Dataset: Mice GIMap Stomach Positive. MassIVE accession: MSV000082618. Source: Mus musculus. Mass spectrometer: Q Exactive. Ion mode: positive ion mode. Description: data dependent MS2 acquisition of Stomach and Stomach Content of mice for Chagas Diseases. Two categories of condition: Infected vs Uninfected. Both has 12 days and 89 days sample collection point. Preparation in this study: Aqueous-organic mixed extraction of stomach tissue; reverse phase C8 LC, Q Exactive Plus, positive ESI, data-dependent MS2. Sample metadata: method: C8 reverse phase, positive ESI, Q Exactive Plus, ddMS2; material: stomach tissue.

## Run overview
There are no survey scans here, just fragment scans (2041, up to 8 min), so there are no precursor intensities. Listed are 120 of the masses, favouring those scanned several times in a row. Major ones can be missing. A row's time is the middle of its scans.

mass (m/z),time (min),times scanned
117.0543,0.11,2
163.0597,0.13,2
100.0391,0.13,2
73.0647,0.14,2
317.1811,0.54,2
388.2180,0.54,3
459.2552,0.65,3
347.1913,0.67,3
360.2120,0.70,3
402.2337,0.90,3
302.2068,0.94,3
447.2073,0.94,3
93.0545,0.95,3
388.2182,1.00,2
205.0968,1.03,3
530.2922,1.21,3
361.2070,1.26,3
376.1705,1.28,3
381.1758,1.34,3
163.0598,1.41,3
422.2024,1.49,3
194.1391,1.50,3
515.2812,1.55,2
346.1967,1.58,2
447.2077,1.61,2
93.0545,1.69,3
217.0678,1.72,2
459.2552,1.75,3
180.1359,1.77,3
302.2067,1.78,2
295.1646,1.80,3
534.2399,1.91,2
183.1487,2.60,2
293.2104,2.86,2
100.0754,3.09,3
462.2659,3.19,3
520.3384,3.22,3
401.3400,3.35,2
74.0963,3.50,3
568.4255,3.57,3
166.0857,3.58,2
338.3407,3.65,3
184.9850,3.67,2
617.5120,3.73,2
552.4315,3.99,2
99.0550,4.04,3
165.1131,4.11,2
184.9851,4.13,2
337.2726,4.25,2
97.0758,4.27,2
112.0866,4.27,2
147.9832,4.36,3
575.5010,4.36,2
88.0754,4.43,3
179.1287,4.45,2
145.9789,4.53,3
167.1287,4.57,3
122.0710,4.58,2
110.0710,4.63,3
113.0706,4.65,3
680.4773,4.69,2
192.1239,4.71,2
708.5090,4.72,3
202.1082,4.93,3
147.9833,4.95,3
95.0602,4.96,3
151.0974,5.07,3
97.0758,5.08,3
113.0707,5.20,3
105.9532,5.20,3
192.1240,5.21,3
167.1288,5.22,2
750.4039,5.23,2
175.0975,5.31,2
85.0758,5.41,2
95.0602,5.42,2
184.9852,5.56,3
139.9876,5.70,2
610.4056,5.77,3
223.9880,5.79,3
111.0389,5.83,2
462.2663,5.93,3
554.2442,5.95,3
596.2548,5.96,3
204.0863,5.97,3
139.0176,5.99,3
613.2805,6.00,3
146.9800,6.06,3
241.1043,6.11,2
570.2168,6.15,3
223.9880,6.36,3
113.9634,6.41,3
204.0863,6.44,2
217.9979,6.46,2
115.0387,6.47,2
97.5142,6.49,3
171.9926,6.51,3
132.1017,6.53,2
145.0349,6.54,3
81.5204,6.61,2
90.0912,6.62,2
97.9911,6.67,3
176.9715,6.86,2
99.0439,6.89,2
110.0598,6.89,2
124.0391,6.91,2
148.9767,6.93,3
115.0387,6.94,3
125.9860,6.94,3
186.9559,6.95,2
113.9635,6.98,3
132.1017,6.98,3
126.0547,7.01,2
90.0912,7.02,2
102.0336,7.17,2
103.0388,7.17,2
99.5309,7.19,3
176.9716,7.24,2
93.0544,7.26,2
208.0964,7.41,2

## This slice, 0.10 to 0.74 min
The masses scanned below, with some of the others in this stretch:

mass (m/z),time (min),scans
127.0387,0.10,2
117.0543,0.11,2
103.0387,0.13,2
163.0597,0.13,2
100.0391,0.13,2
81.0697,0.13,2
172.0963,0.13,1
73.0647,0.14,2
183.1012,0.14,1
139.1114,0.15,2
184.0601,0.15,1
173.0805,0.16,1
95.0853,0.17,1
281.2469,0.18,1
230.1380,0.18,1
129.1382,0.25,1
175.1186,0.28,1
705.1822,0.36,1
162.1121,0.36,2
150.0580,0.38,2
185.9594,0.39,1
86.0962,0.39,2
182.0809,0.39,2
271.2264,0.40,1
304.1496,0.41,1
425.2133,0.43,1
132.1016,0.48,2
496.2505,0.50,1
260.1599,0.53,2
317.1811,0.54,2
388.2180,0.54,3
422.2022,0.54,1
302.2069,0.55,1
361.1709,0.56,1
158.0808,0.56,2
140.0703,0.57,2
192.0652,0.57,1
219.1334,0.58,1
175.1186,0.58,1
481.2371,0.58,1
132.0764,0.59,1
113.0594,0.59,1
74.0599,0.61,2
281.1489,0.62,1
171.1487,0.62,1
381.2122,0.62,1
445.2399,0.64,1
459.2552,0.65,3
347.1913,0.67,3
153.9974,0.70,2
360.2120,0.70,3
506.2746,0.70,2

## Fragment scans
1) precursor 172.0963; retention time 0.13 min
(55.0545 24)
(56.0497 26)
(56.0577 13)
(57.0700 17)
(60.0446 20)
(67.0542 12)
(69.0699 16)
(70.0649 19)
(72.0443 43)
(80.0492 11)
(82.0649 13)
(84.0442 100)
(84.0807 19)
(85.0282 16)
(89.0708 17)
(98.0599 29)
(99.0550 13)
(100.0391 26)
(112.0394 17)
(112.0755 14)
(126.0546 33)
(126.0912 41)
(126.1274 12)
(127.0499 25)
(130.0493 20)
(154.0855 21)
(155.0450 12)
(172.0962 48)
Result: Composition C8H14NO3+; not identified further. Estimated probability 0.99.
Assigned peaks:
55.0545 C4H7+
56.0497 C3H6N+
57.0700 C4H9+
60.0446 C2H6NO+
67.0542 C5H7+
69.0699 C5H9+
70.0649 C4H8N+
72.0443 C3H6NO+
80.0492 C5H6N+
82.0649 C5H8N+
84.0442 C4H6NO+
84.0807 C5H10N+
85.0282 C4H5O2+
98.0599 C5H8NO+
100.0391 C4H6NO2+
112.0394 C5H6NO2+
112.0755 C6H10NO+
126.0546 C6H8NO2+
126.0912 C7H12NO+
130.0493 C5H8NO3+
154.0855 C8H12NO2+
172.0962 C8H14NO3+ (precursor)

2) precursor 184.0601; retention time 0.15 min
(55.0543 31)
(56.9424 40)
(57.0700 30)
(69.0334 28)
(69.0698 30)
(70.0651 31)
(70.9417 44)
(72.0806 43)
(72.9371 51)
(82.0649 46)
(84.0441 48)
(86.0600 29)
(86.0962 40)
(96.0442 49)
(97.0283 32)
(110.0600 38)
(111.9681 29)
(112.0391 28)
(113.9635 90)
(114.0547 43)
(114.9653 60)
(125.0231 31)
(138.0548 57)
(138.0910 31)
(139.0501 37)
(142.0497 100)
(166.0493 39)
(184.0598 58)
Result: Composition C8H10NO4+; not identified further. Estimated probability 0.98.
Candidates for C8H9NO4 [M+H]+, with the chance of each:
2-(N-vinylacetamide)-4-hydroxymethyl-3-ene-butyrolactone, CC(=O)NC=C1C=C(CO)OC1=O: 0.07
CC=C1OC2CC(=O)N2C1C(=O)O: 0.04
CC(=O)NC1=CC(O)C2OC2C1=O: 0.04
other: 0.85
Assigned peaks:
55.0543 C4H7+
69.0334 C4H5O+
69.0698 C5H9+
70.0651 C4H8N+
82.0649 C5H8N+
84.0441 C4H6NO+
86.0600 C4H8NO+
96.0442 C5H6NO+
97.0283 C5H5O2+
110.0600 C6H8NO+
112.0391 C5H6NO2+
114.0547 C5H8NO2+
125.0231 C6H5O3+
138.0548 C7H8NO2+
142.0497 C6H8NO3+
166.0493 C8H8NO3+
184.0598 C8H10NO4+ (precursor)

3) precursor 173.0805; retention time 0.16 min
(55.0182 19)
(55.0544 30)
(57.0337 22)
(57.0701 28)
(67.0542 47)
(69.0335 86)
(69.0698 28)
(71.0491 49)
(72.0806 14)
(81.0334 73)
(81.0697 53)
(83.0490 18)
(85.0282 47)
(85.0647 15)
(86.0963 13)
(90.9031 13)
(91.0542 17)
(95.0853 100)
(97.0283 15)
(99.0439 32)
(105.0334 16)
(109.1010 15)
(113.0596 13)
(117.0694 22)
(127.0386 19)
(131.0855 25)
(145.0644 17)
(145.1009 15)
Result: Precursor ion composition C8H13O4+; no structure assigned.
Assigned peaks:
55.0182 C3H3O+
55.0544 C4H7+
57.0337 C3H5O+
57.0701 C4H9+
67.0542 C5H7+
69.0335 C4H5O+
69.0698 C5H9+
71.0491 C4H7O+
81.0334 C5H5O+
81.0697 C6H9+
83.0490 C5H7O+
85.0282 C4H5O2+
85.0647 C5H9O+
91.0542 C7H7+
95.0853 C7H11+
97.0283 C5H5O2+
99.0439 C5H7O2+
105.0334 C7H5O+
113.0596 C6H9O2+
127.0386 C6H7O3+

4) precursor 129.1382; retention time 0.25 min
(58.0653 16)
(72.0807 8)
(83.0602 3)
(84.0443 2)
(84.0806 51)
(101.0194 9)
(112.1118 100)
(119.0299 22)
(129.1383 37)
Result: Composition C7H17N2+; not identified further. Estimated probability 1.00. Class: Organonitrogen compounds.
Assigned peaks:
58.0653 C3H8N+
72.0807 C4H10N+
84.0806 C5H10N+
112.1118 C7H14N+
129.1383 C7H17N2+ (precursor)

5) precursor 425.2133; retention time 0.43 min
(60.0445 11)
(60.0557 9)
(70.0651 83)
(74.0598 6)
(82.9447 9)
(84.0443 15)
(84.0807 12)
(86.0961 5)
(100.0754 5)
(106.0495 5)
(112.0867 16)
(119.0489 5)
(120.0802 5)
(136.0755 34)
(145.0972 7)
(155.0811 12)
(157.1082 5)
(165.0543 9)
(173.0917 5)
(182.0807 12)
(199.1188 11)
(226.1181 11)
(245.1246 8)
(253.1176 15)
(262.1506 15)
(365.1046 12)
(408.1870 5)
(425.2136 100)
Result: Likely formula C18H28N6O6 ([M+H]+, ion C18H29N6O6+). Estimated probability 0.77.
Candidates for C18H28N6O6 [M+H]+, with the chance of each:
Arg-Tyr-Ser, NC(N)=NCCCC(N)C(=O)NC(Cc1ccc(O)cc1)C(=O)NC(CO)C(=O)O: 0.16
Arg-Ser-Tyr, NC(N)=NCCCC(N)C(=O)NC(CO)C(=O)NC(Cc1ccc(O)cc1)C(=O)O: 0.15
Ser-Arg-Tyr, NC(N)=NCCCC(NC(=O)C(N)CO)C(=O)NC(Cc1ccc(O)cc1)C(=O)O: 0.11
Tyr-Ser-Arg, NC(N)=NCCCC(NC(=O)C(CO)NC(=O)C(N)Cc1ccc(O)cc1)C(=O)O: 0.07
Tyr-Arg-Ser, NC(N)=NCCCC(NC(=O)C(N)Cc1ccc(O)cc1)C(=O)NC(CO)C(=O)O: 0.06
other: 0.45
Assigned peaks:
60.0445 C2H6NO+
70.0651 C4H8N+
74.0598 C3H8NO+
84.0443 C4H6NO+
84.0807 C5H10N+
86.0961 C5H12N+
100.0754 C5H10NO+
106.0495 C3H8NO3+
112.0867 C5H10N3+
119.0489 C8H7O+
120.0802 C8H10N+
136.0755 C8H10NO+
145.0972 C6H13N2O2+
155.0811 C7H11N2O2+
157.1082 C6H13N4O+
165.0543 C9H9O3+
173.0917 C7H13N2O3+
182.0807 C9H12NO3+
199.1188 C8H15N4O2+
226.1181 C10H16N3O3+
245.1246 C9H17N4O4+
253.1176 C12H17N2O4+
262.1506 C9H20N5O4+
408.1870 C18H26N5O6+
425.2136 C18H29N6O6+ (precursor)

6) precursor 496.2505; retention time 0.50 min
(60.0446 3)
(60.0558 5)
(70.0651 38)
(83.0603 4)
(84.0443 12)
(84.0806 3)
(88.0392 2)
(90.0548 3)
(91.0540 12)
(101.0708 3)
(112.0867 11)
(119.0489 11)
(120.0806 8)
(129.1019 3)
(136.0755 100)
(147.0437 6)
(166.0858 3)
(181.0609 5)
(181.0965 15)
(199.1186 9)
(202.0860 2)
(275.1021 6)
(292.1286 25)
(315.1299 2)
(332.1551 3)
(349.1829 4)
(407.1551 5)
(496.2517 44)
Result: Best ion formula, uncertain: C21H34N7O7+. Estimated probability 0.67. Class: Polypeptides.
Assigned peaks:
70.0651 C4H8N+
84.0443 C4H6NO+
91.0540 C7H7+
112.0867 C5H10N3+
119.0489 C8H7O+
120.0806 C8H10N+
136.0755 C8H10NO+
147.0437 C9H7O2+
181.0609 C8H9N2O3+
181.0965 C9H13N2O2+
199.1186 C8H15N4O2+
275.1021 C14H15N2O4+
292.1286 C14H18N3O4+
349.1829 C12H25N6O6+
407.1551 C18H23N4O7+
496.2517 C21H34N7O7+ (precursor)

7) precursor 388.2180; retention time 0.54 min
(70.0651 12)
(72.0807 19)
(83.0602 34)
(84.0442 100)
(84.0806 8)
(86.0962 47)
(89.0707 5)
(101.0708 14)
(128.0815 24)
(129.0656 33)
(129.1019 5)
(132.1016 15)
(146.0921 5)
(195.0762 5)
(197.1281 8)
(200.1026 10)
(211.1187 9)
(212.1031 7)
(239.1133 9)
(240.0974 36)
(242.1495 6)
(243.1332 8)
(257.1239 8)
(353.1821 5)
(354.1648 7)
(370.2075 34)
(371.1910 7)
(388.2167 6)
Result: Likely formula C16H29N5O6 ([M+H]+, ion C16H30N5O6+). Estimated probability 0.97.
Candidates for C16H29N5O6 [M+H]+, with the chance of each:
Gln-Gln-Leu, CC(C)CC(NC(=O)C(CCC(N)=O)NC(=O)C(N)CCC(N)=O)C(=O)O: 0.28
Gln-Gln-Ile, CCC(C)C(NC(=O)C(CCC(N)=O)NC(=O)C(N)CCC(N)=O)C(=O)O: 0.15
other: 0.57
Assigned peaks:
70.0651 C4H8N+
72.0807 C4H10N+
83.0602 C4H7N2+
84.0442 C4H6NO+
84.0806 C5H10N+
86.0962 C5H12N+
89.0707 C3H9N2O+
101.0708 C4H9N2O+
128.0815 C5H10N3O+
129.0656 C5H9N2O2+
129.1019 C6H13N2O+
132.1016 C6H14NO2+
146.0921 C5H12N3O2+
195.0762 C9H11N2O3+
197.1281 C10H17N2O2+
200.1026 C8H14N3O3+
211.1187 C9H15N4O2+
212.1031 C9H14N3O3+
239.1133 C10H15N4O3+
240.0974 C10H14N3O4+
242.1495 C11H20N3O3+
243.1332 C11H19N2O4+
257.1239 C10H17N4O4+
353.1821 C16H25N4O5+
370.2075 C16H28N5O5+
371.1910 C16H27N4O6+
388.2167 C16H30N5O6+ (precursor)

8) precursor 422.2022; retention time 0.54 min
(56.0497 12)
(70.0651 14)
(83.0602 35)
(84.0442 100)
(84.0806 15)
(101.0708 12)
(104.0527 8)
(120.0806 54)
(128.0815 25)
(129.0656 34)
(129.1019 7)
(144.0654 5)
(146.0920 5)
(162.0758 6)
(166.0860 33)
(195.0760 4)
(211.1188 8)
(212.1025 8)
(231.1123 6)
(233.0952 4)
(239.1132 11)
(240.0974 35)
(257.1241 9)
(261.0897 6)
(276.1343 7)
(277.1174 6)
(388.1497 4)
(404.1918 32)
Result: [M+H]+ of C19H27N5O6; probably Gln-Gln-Phe, NC(=O)CCC(N)C(=O)NC(CCC(N)=O)C(=O)NC(Cc1ccccc1)C(=O)O or a near isomer. Estimated probability 0.72.
Assigned peaks:
56.0497 C3H6N+
70.0651 C4H8N+
83.0602 C4H7N2+
84.0442 C4H6NO+
84.0806 C5H10N+
101.0708 C4H9N2O+
120.0806 C8H10N+
128.0815 C5H10N3O+
129.0656 C5H9N2O2+
129.1019 C6H13N2O+
144.0654 C6H10NO3+
146.0920 C5H12N3O2+
162.0758 C6H12NO4+
166.0860 C9H12NO2+
195.0760 C9H11N2O3+
211.1188 C9H15N4O2+
212.1025 C9H14N3O3+
231.1123 C13H15N2O2+
239.1132 C10H15N4O3+
240.0974 C10H14N3O4+
257.1241 C10H17N4O4+
276.1343 C14H18N3O3+
277.1174 C14H17N2O4+
404.1918 C19H26N5O5+

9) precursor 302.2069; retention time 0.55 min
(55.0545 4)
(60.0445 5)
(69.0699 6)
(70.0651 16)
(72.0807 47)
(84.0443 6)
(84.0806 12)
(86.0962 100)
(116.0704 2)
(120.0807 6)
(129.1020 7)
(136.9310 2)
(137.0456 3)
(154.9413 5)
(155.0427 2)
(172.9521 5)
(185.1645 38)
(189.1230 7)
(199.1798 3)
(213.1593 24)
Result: Tentatively Ile-Val-Ala, CCC(C)C(N)C(=O)NC(C(=O)NC(C)C(=O)O)C(C)C or a related isomer (C14H27N3O4, [M+H]+). Estimated probability 0.51.
Candidates for C14H27N3O4 [M+H]+, with the chance of each:
Ile-Val-Ala, CCC(C)C(N)C(=O)NC(C(=O)NC(C)C(=O)O)C(C)C: 0.24
Val-Ile-Ala, CCC(C)C(NC(=O)C(N)C(C)C)C(=O)NC(C)C(=O)O: 0.04
Leu-Val-Ala, CC(C)CC(N)C(=O)NC(C(=O)NC(C)C(=O)O)C(C)C: 0.03
other: 0.69
Assigned peaks:
60.0445 C2H6NO+
69.0699 C5H9+
70.0651 C4H8N+
72.0807 C4H10N+
84.0443 C4H6NO+
84.0806 C5H10N+
86.0962 C5H12N+
120.0807 C8H10N+
129.1020 C6H13N2O+
185.1645 C10H21N2O+
189.1230 C8H17N2O3+
213.1593 C11H21N2O2+

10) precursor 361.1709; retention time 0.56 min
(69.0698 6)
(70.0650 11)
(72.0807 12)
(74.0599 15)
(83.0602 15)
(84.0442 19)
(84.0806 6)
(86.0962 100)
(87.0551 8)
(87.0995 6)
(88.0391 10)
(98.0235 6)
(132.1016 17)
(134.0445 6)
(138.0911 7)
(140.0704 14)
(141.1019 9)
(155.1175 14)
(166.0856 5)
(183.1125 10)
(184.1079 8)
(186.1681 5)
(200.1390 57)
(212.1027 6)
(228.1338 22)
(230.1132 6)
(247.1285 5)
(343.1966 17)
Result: Likely formula C14H24N4O7 ([M+H]+, ion C14H25N4O7+). Estimated probability 0.99. Class: Polypeptides.
Candidates for C14H24N4O7 [M+H]+, with the chance of each:
Asn-Ile-Asp, CCC(C)C(NC(=O)C(N)CC(N)=O)C(=O)NC(CC(=O)O)C(=O)O: 0.08
Asn-Leu-Asp, CC(C)CC(NC(=O)C(N)CC(N)=O)C(=O)NC(CC(=O)O)C(=O)O: 0.04
other: 0.88
Assigned peaks:
69.0698 C5H9+
70.0650 C4H8N+
72.0807 C4H10N+
74.0599 C3H8NO+
83.0602 C4H7N2+
84.0442 C4H6NO+
84.0806 C5H10N+
86.0962 C5H12N+
87.0551 C3H7N2O+
88.0391 C3H6NO2+
98.0235 C4H4NO2+
132.1016 C6H14NO2+
134.0445 C4H8NO4+
138.0911 C8H12NO+
140.0704 C7H10NO2+
141.1019 C7H13N2O+
155.1175 C8H15N2O+
166.0856 C9H12NO2+
183.1125 C9H15N2O2+
184.1079 C8H14N3O2+
200.1390 C9H18N3O2+
212.1027 C9H14N3O3+
228.1338 C10H18N3O3+
230.1132 C9H16N3O4+
247.1285 C10H19N2O5+

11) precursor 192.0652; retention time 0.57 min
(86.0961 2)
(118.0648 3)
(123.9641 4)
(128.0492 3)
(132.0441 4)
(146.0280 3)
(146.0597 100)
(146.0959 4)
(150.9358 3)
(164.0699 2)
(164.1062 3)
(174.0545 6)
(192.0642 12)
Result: Likely formula C10H9NO3 ([M+H]+, ion C10H10NO3+). Estimated probability 0.82.
Candidates for C10H9NO3 [M+H]+, with the chance of each:
(2-oxo-2,3-dihydro-1H-indol-3-yl)acetic acid, O=C(O)CC1C(O)=Nc2ccccc21: 0.46
5-hydroxyindole-3-acetic acid, O=C(O)Cc1c[nH]c2ccc(O)cc12: 0.10
other: 0.44
Assigned peaks:
146.0597 C9H8NO+
174.0545 C10H8NO2+
192.0642 C10H10NO3+ (precursor)

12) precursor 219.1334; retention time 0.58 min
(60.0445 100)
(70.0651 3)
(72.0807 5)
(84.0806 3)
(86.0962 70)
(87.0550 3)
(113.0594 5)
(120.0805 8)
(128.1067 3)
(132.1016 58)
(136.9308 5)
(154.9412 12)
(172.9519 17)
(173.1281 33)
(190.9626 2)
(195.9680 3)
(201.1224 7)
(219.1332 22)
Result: Likely formula C9H18N2O4 ([M+H]+, ion C9H19N2O4+). Estimated probability 0.98. Class: Carboxylic acids and derivatives.
Assigned peaks:
60.0445 C2H6NO+
72.0807 C4H10N+
86.0962 C5H12N+
113.0594 C6H9O2+
120.0805 C8H10N+
132.1016 C6H14NO2+
173.1281 C8H17N2O2+
201.1224 C9H17N2O3+
219.1332 C9H19N2O4+ (precursor)

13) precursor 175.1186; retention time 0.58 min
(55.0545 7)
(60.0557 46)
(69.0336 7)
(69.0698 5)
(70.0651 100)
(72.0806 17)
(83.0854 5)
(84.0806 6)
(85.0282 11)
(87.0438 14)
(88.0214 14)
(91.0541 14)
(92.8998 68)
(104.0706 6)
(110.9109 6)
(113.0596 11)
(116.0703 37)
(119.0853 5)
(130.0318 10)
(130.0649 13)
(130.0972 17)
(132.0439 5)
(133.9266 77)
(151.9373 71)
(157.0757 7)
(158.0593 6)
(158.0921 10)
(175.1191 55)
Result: Composition C6H15N4O2+; not identified further. Possibly formed in the source.

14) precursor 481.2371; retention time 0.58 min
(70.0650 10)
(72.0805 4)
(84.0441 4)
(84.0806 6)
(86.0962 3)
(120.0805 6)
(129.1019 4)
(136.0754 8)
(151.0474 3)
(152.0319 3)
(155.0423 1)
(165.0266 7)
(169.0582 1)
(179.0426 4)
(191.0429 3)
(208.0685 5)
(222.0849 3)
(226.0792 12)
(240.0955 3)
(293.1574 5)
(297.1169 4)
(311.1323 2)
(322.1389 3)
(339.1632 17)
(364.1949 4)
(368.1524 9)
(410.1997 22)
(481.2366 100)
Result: Likely formula C19H34N6O7 ([M+Na]+, ion C19H34N6NaO7+). Estimated probability 0.84.
Assigned peaks:
70.0650 C4H8N+
72.0805 C4H10N+
84.0441 C4H6NO+
84.0806 C5H10N+
86.0962 C5H12N+
120.0805 C8H10N+
129.1019 C6H13N2O+
136.0754 C8H10NO+
151.0474 C5H8N2NaO2+
152.0319 C5H7NNaO3+
155.0423 C4H8N2NaO3+
165.0266 C5H6N2NaO3+
169.0582 C5H10N2NaO3+
179.0426 C6H8N2NaO3+
191.0429 C7H8N2NaO3+
208.0685 C7H11N3NaO3+
222.0849 C8H13N3NaO3+
226.0792 C7H13N3NaO4+
240.0955 C8H15N3NaO4+
293.1574 C12H22N4NaO3+
297.1169 C10H18N4NaO5+
311.1323 C11H20N4NaO5+
322.1389 C15H20N3O5+
339.1632 C13H24N4NaO5+
364.1949 C15H27N5NaO4+
368.1524 C13H23N5NaO6+
410.1997 C16H29N5NaO6+
481.2366 C19H34N6NaO7+ (precursor)

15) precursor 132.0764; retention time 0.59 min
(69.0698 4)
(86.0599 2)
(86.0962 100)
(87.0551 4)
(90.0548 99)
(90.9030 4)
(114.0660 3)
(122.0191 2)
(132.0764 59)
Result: [M+H]+ of C4H9N3O2, probably Creatine, CN(CC(=O)O)C(=N)N.

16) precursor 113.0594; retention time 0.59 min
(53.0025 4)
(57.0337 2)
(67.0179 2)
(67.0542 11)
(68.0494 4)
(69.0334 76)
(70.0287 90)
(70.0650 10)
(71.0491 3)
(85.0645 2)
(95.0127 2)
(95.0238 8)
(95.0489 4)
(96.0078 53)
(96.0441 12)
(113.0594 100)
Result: Neutral losses: CH2O2 to 67.0542. By mass alone: 70.0287 C3H4NO+, 69.0334 C4H5O+, 67.0542 C5H7+.

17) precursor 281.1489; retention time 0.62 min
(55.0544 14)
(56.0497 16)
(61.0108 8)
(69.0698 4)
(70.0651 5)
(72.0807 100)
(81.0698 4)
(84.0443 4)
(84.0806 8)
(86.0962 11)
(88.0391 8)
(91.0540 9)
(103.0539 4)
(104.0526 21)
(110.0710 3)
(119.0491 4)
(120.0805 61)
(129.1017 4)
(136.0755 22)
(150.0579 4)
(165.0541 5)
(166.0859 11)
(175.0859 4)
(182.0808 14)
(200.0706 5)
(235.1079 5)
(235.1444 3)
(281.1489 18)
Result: [M+H]+ of C14H20N2O4; probably Val-Tyr, CC(C)C(N)C(=O)NC(Cc1ccc(O)cc1)C(=O)O or a near isomer. Estimated probability 0.81. Class: Carboxylic acids and derivatives.
Candidates for C14H20N2O4 [M+H]+, with the chance of each:
Val-Tyr, CC(C)C(N)C(=O)NC(Cc1ccc(O)cc1)C(=O)O: 0.23
CCCC(N)C(=O)NC(Cc1ccc(O)cc1)C(=O)O: 0.05
other: 0.72
Assigned peaks:
55.0544 C4H7+
56.0497 C3H6N+
69.0698 C5H9+
70.0651 C4H8N+
72.0807 C4H10N+
84.0443 C4H6NO+
84.0806 C5H10N+
86.0962 C5H12N+
88.0391 C3H6NO2+
91.0540 C7H7+
119.0491 C8H7O+
120.0805 C8H10N+
136.0755 C8H10NO+
165.0541 C9H9O3+
166.0859 C9H12NO2+
182.0808 C9H12NO3+
200.0706 C12H10NO2+
235.1079 C12H15N2O3+
281.1489 C14H21N2O4+ (precursor)

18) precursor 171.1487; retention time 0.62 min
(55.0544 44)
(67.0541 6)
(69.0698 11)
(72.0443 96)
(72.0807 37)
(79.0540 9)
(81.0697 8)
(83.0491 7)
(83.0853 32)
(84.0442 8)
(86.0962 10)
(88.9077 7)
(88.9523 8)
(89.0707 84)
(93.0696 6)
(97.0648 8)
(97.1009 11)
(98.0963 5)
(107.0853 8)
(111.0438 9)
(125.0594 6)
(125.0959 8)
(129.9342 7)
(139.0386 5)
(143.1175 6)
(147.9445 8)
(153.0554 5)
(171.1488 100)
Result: Likely formula C9H18N2O ([M+H]+, ion C9H19N2O+). Estimated probability 0.89.
Candidates for C9H18N2O [M+H]+, with the chance of each:
3-Cyclohexyl-1,1-dimethylurea, CN(C)C(=O)NC1CCCCC1: 0.36
other: 0.64
Assigned peaks:
55.0544 C4H7+
67.0541 C5H7+
69.0698 C5H9+
72.0443 C3H6NO+
72.0807 C4H10N+
79.0540 C6H7+
81.0697 C6H9+
83.0491 C5H7O+
83.0853 C6H11+
84.0442 C4H6NO+
86.0962 C5H12N+
89.0707 C3H9N2O+
93.0696 C7H9+
97.0648 C6H9O+
97.1009 C7H13+
98.0963 C6H12N+
107.0853 C8H11+
125.0959 C8H13O+
143.1175 C7H15N2O+
171.1488 C9H19N2O+ (precursor)

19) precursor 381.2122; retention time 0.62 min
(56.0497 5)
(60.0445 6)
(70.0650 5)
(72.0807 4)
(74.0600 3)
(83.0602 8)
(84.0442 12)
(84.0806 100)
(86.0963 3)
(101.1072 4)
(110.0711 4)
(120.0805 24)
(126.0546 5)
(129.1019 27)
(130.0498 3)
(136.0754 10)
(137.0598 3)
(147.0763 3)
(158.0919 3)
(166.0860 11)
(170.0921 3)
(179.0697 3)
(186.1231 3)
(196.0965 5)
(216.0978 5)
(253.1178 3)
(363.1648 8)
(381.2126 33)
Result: Likely formula C18H28N4O5 ([M+H]+, ion C18H29N4O5+). Estimated probability 0.98.
Candidates for C18H28N4O5 [M+H]+, with the chance of each:
Lys-Ala-Tyr, CC(NC(=O)C(N)CCCCN)C(=O)NC(Cc1ccc(O)cc1)C(=O)O: 0.05
COC(=O)C(Cc1ccc(O)cc1)NC(=O)CNC(=O)C(N)CCCCN (in silico): 0.05
other: 0.90
Assigned peaks:
56.0497 C3H6N+
60.0445 C2H6NO+
70.0650 C4H8N+
83.0602 C4H7N2+
84.0442 C4H6NO+
84.0806 C5H10N+
101.1072 C5H13N2+
120.0805 C8H10N+
126.0546 C6H8NO2+
129.1019 C6H13N2O+
136.0754 C8H10NO+
166.0860 C9H12NO2+
196.0965 C10H14NO3+
216.0978 C8H14N3O4+
381.2126 C18H29N4O5+ (precursor)

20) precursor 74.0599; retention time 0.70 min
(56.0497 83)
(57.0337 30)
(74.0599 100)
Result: Composition C3H8NO+; not identified further. Possibly formed in the source. Estimated probability 1.00.
Assigned peaks:
56.0497 C3H6N+
57.0337 C3H5O+
74.0599 C3H8NO+ (precursor)

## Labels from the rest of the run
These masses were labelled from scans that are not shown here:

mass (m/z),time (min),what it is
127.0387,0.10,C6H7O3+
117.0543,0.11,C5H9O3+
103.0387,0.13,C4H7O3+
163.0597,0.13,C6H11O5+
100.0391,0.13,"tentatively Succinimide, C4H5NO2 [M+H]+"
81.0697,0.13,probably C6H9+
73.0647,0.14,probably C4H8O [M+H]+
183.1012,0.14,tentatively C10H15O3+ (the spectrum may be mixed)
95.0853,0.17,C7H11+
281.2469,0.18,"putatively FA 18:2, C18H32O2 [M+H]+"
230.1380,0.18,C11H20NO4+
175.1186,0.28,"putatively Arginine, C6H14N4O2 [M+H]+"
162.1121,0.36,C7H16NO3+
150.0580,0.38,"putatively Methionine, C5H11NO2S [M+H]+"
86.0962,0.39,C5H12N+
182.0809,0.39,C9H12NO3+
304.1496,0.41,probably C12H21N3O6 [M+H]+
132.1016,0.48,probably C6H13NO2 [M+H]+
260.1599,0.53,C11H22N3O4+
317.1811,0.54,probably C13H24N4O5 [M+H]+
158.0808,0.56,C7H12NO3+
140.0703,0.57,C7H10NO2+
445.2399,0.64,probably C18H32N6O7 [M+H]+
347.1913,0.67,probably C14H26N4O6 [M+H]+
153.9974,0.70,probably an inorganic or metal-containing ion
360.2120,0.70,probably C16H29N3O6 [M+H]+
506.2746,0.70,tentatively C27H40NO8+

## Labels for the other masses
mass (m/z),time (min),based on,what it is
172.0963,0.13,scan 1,C8H14NO3+
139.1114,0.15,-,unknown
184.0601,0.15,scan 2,C8H10NO4+
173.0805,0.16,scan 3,C8H13O4+
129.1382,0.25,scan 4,C7H17N2+
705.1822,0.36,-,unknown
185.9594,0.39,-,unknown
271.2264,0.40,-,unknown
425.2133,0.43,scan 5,probably C18H28N6O6 [M+H]+
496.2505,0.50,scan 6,tentatively C21H34N7O7+
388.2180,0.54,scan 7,probably C16H29N5O6 [M+H]+
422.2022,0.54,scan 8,"likely Gln-Gln-Phe or an isomer, C19H27N5O6 [M+H]+"
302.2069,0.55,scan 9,"tentatively Ile-Val-Ala or an isomer, C14H27N3O4 [M+H]+"
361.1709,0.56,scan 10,probably C14H24N4O7 [M+H]+
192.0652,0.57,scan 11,probably C10H9NO3 [M+H]+
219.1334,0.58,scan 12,probably C9H18N2O4 [M+H]+
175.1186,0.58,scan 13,probably C6H15N4O2+
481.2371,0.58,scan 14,probably C19H34N6O7 [M+Na]+
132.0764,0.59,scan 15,"likely Creatine, C4H9N3O2 [M+H]+"
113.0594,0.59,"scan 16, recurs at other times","unknown (perhaps background, or a peak's tail)"
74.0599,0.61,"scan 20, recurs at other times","C3H8NO+ (perhaps background, or a peak's tail)"
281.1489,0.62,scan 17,"likely Val-Tyr or an isomer, C14H20N2O4 [M+H]+"
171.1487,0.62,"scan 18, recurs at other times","probably C9H18N2O [M+H]+ (perhaps background, or a peak's tail)"
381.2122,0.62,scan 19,probably C18H28N4O5 [M+H]+
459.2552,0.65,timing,probably [M+H]+ of the molecule that gives 481.2371 (C19H34N6O7)

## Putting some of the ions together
- At 0.58 min, 2 masses probably come from one molecule, C19H34N6O7: 481.2371 [M+Na]+ and 459.2552 [M+H]+.